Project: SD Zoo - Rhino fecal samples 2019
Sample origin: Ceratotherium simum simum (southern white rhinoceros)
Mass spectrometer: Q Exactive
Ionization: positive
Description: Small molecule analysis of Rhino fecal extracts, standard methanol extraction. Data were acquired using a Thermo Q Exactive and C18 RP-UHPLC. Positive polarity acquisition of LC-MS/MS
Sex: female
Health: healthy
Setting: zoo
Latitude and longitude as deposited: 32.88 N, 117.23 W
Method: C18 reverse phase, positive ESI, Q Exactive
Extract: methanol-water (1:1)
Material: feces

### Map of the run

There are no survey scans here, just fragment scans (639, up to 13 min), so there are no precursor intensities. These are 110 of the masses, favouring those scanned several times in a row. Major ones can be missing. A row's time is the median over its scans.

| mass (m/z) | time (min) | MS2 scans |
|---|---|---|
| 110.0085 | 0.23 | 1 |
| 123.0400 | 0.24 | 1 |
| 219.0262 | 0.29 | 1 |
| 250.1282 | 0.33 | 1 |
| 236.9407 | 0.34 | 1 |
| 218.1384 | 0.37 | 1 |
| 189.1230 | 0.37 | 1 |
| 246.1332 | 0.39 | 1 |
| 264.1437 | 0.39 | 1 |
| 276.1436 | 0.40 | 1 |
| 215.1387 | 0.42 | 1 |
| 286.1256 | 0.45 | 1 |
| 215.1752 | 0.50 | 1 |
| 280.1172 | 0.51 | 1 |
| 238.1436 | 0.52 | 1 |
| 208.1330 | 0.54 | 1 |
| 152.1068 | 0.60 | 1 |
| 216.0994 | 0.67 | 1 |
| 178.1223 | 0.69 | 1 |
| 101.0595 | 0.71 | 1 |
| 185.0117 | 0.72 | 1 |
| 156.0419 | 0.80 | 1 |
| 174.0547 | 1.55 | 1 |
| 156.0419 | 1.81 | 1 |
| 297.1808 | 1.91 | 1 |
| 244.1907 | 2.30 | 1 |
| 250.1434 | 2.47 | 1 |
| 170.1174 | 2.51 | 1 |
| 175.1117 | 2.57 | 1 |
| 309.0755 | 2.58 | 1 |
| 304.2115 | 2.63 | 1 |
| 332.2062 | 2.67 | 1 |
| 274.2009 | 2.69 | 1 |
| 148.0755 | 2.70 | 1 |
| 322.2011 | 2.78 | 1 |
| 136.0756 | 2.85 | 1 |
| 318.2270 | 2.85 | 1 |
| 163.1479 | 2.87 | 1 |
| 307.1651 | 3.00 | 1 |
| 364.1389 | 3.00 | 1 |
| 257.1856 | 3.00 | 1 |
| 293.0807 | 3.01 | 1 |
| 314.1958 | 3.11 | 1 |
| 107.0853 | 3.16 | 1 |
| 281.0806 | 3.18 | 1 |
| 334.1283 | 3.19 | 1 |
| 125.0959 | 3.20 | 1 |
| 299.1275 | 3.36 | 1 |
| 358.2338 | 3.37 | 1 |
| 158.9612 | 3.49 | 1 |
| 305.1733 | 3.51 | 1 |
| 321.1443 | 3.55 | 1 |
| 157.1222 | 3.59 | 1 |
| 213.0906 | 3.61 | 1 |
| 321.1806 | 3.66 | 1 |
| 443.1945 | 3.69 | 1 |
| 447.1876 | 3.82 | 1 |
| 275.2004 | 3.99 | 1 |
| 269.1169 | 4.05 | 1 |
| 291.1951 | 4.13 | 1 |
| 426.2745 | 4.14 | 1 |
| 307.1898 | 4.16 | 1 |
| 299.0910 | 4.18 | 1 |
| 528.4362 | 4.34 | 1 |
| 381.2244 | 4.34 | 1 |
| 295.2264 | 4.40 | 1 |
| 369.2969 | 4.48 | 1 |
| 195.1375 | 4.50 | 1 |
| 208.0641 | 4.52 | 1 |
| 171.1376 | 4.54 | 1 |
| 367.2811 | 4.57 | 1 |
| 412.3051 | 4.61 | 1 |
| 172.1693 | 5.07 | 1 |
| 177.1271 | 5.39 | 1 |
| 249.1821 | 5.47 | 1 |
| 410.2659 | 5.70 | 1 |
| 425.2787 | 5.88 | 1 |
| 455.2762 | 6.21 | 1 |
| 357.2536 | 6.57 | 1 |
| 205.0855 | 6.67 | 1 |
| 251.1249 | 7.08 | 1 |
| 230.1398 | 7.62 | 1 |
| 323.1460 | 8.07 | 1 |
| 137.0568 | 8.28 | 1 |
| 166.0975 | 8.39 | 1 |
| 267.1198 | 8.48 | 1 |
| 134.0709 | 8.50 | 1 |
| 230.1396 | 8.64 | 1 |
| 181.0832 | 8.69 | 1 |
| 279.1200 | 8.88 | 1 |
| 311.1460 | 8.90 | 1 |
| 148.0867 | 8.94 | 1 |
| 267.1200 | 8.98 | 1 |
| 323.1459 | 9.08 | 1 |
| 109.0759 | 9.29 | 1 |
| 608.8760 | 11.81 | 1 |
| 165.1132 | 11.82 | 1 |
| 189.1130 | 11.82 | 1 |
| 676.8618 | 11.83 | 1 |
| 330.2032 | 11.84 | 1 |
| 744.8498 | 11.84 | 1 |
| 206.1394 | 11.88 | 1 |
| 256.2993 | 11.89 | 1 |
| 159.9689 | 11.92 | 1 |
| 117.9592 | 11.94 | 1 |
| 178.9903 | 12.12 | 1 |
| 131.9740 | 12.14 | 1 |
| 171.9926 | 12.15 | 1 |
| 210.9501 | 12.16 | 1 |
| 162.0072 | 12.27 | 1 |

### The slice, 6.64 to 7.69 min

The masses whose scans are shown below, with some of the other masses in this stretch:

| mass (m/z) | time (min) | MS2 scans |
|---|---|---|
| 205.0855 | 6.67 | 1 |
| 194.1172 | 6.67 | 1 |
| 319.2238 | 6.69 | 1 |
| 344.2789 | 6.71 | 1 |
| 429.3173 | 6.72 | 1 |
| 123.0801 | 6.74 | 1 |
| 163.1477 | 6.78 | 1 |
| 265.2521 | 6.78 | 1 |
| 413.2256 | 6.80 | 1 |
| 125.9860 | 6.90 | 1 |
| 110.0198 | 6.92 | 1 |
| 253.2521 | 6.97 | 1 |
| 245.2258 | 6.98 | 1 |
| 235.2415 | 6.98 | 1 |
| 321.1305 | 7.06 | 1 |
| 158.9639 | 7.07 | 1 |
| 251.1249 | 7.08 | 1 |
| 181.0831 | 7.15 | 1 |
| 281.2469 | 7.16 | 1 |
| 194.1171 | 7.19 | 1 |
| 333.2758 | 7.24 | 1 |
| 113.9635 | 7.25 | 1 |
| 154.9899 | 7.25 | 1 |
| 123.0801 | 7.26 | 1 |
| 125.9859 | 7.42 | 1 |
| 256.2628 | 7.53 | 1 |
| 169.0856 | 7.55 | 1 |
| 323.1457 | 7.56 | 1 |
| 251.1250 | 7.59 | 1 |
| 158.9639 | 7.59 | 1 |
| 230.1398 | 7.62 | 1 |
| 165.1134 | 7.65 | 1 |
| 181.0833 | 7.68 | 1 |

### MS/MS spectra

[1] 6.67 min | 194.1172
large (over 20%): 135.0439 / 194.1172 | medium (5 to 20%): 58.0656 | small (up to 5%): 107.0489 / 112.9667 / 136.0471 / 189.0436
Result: [M]+ of C11H16NO2; best candidate, uncertain: (4-carboxyphenyl)methyl-trimethylazanium, C[N+](C)(C)Cc1ccc(C(=O)O)cc1. Confidence 0.58.
Candidates for C11H16NO2 [M]+, with the chance of each:
(4-carboxyphenyl)methyl-trimethylazanium, C[N+](C)(C)Cc1ccc(C(=O)O)cc1: 0.58
(3-carboxyphenyl)methyl-trimethylazanium, C[N+](C)(C)Cc1cccc(C(=O)O)c1: 0.06
none of these: 0.36
Fragment ions:
58.0656: C3H8N+ loss of C8H8O2
107.0489: C7H7O+ loss of C4H9NO
135.0439: C8H7O2+ loss of C3H9N
194.1172: C11H16NO2+ (precursor)

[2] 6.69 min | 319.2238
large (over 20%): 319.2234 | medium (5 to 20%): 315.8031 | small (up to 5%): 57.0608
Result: Ion formula C18H32NaO3+; adduct and structure open. Another ion of the same compound would help confirm this.

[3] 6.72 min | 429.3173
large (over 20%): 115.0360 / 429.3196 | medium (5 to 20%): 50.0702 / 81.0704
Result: Tentatively Laureth-5, CCCCCCCCCCCCOCCOCCOCCOCCOCCO or a related isomer (C22H46O6, [M+Na]+). Another ion of the same compound would help confirm this. Confidence 0.62.
Fragment ions:
81.0704: C6H9+
115.0360: C3H8NaO3+
429.3196: C22H46NaO6+ (precursor)

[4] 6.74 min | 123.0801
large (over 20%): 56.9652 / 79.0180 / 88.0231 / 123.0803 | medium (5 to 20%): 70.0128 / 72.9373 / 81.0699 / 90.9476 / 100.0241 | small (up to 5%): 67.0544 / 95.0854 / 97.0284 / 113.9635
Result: Likely formula C8H10O ([M+H]+, ion C8H11O+).

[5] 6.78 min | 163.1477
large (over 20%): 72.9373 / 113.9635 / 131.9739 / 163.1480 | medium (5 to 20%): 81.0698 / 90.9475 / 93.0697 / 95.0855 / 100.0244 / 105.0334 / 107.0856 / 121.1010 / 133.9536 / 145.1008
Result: Ion formula C12H19+; adduct and structure open. A better scan would help confirm this. Some main peaks are unassigned, so the spectrum may be mixed.

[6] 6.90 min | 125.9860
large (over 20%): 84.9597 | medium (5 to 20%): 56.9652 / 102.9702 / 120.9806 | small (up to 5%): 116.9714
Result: Probably not a sample metabolite as such: calcium adduct ion, CaC3H4NO2+. Confidence 0.65.

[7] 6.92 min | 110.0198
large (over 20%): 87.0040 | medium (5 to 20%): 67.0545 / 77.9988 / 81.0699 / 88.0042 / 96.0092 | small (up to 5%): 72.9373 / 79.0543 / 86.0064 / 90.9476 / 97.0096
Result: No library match. No formula scored well.

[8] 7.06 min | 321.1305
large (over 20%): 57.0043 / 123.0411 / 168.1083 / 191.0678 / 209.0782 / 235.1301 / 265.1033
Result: Ion formula probably C15H22NaO6+. Confidence 0.53.
Fragment ions:
123.0411: C5H8NaO2+ loss of C10H14O4
191.0678: C9H12NaO3+ loss of C6H10O3
209.0782: C9H14NaO4+ loss of C6H8O2
235.1301: C12H20NaO3+ loss of C3H2O3

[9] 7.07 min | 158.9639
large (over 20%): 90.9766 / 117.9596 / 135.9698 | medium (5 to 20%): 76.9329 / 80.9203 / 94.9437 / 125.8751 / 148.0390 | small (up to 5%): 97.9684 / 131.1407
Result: Likely salt cluster ion. Confidence 0.80.

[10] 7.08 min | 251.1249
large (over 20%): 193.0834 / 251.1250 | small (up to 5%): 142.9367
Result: Ion formula C12H20NaO4+; adduct and structure open. A better scan would help confirm this. Confidence 0.95.
Fragment ions:
193.0834: C9H14NaO3+ loss of C3H6O
251.1250: C12H20NaO4+ (precursor)

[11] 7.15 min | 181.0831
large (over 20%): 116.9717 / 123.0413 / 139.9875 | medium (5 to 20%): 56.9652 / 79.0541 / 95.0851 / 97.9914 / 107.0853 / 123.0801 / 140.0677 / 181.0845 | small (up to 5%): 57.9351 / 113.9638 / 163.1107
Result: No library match. No formula scored well. Low-mass fragments fit 95.0851 C7H11+.

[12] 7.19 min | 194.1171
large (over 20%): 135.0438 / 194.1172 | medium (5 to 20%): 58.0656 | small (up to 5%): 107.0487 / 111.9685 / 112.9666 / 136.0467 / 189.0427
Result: [M]+ of C11H16NO2; best candidate, uncertain: (4-carboxyphenyl)methyl-trimethylazanium, C[N+](C)(C)Cc1ccc(C(=O)O)cc1. Confidence 0.58.
Candidates for C11H16NO2 [M]+, with the chance of each:
(4-carboxyphenyl)methyl-trimethylazanium, C[N+](C)(C)Cc1ccc(C(=O)O)cc1: 0.58
(3-carboxyphenyl)methyl-trimethylazanium, C[N+](C)(C)Cc1cccc(C(=O)O)c1: 0.06
none of these: 0.36
Fragment ions:
58.0656: C3H8N+ loss of C8H8O2
135.0438: C8H7O2+ loss of C3H9N
194.1172: C11H16NO2+ (precursor)

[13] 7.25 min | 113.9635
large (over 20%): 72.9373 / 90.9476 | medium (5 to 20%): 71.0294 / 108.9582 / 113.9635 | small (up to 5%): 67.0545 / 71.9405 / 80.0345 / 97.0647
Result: Probably not a sample metabolite as such: iron adduct ion, FeC2H4NO+. Confidence 0.97.

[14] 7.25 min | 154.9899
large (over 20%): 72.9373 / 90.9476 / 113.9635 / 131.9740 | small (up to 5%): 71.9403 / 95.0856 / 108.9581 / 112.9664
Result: Likely inorganic or metal-containing ion. Confidence 0.80.

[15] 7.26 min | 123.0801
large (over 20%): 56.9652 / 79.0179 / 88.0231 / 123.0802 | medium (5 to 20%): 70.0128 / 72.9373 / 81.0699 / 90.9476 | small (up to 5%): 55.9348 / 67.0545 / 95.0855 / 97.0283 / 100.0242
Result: Likely formula C8H10O ([M+H]+, ion C8H11O+).

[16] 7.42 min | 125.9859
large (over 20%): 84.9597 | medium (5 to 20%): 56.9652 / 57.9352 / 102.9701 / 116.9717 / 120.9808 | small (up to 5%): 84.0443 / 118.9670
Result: Likely inorganic or metal-containing ion. Confidence 0.80.

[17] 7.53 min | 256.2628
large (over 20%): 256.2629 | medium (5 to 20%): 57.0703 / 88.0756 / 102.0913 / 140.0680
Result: Likely formula C16H33NO ([M+H]+, ion C16H34NO+). Confidence 0.89. Likely class: Fatty Acyls.
Fragment ions:
57.0703: C4H9+ loss of C12H25NO
88.0756: C4H10NO+ loss of C12H24
102.0913: C5H12NO+ loss of C11H22
256.2629: C16H34NO+ (precursor)

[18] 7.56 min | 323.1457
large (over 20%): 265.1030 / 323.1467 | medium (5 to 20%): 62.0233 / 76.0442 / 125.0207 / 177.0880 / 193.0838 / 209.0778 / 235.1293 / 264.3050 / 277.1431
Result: Ion formula C15H24NaO6+; adduct and structure open. A better scan would help confirm this.

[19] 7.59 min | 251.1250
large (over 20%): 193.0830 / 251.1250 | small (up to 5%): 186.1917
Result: Likely formula C12H20O4 ([M+Na]+, ion C12H20NaO4+). A better scan would help confirm this. Confidence 0.91.
Fragment ions:
193.0830: C9H14NaO3+ loss of C3H6O
251.1250: C12H20NaO4+ (precursor)

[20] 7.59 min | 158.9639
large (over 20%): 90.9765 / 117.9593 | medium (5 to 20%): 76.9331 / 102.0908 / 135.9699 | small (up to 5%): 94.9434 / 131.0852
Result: Likely salt cluster ion. Confidence 0.80.

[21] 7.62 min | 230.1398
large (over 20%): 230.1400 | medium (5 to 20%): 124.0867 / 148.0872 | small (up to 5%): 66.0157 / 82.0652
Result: Ion formula probably C12H16N5+. Confidence 0.77.
Fragment ions:
82.0652: C5H8N+ loss of C7H8N4
124.0867: C6H10N3+ loss of C6H6N2
148.0872: C8H10N3+ loss of C4H6N2
230.1400: C12H16N5+ (precursor)

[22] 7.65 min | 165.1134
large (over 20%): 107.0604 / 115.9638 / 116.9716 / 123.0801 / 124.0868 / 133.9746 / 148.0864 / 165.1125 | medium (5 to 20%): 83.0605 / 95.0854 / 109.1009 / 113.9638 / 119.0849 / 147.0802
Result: Ion formula probably C8H13N4+.

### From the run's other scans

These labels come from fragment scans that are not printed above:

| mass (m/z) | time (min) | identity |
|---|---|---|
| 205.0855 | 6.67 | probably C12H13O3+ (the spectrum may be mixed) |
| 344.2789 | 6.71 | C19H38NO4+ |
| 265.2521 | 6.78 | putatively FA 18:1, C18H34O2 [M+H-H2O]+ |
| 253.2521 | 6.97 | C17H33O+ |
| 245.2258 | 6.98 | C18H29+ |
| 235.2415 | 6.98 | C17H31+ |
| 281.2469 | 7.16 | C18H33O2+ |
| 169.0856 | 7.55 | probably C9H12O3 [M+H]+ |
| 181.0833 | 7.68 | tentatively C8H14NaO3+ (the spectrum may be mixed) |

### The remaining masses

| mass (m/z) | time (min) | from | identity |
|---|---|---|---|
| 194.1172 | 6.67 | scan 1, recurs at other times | tentatively (4-carboxyphenyl)methyl-trimethylazanium, C11H16NO2 [M]+, usually a lab contaminant (perhaps background, or a peak's tail) |
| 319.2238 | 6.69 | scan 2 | probably C18H32NaO3+ |
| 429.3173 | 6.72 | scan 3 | tentatively Laureth-5 or an isomer, C22H46O6 [M+Na]+, usually a lab contaminant |
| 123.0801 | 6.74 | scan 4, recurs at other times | probably C8H10O [M+H]+ (perhaps background, or a peak's tail) |
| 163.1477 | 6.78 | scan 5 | probably C12H19+ (the spectrum may be mixed) |
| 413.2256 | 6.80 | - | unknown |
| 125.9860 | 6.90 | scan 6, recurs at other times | probably a calcium adduct ion (perhaps background, or a peak's tail) |
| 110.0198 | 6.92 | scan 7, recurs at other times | unknown (perhaps background, or a peak's tail) |
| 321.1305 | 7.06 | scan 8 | tentatively C15H22NaO6+ |
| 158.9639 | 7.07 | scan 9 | probably a salt cluster ion |
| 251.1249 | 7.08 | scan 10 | probably C12H20NaO4+ |
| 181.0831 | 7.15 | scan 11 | unknown |
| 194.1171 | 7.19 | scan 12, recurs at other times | tentatively (4-carboxyphenyl)methyl-trimethylazanium, C11H16NO2 [M]+, usually a lab contaminant (perhaps background, or a peak's tail) |
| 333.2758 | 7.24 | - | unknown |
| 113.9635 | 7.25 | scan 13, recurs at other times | probably an iron adduct ion (perhaps background, or a peak's tail) |
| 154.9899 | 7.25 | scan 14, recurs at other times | probably an inorganic or metal-containing ion (perhaps background, or a peak's tail) |
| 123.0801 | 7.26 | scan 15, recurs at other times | probably C8H10O [M+H]+ (perhaps background, or a peak's tail) |
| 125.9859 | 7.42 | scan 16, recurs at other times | probably an inorganic or metal-containing ion (perhaps background, or a peak's tail) |
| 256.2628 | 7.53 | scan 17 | probably C16H33NO [M+H]+ |
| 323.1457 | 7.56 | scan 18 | probably C15H24NaO6+ |
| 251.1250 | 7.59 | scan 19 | probably C12H20O4 [M+Na]+ |
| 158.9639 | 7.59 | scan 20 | probably a salt cluster ion |
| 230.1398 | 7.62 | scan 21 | tentatively C12H16N5+ |
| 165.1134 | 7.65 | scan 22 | tentatively C8H13N4+ |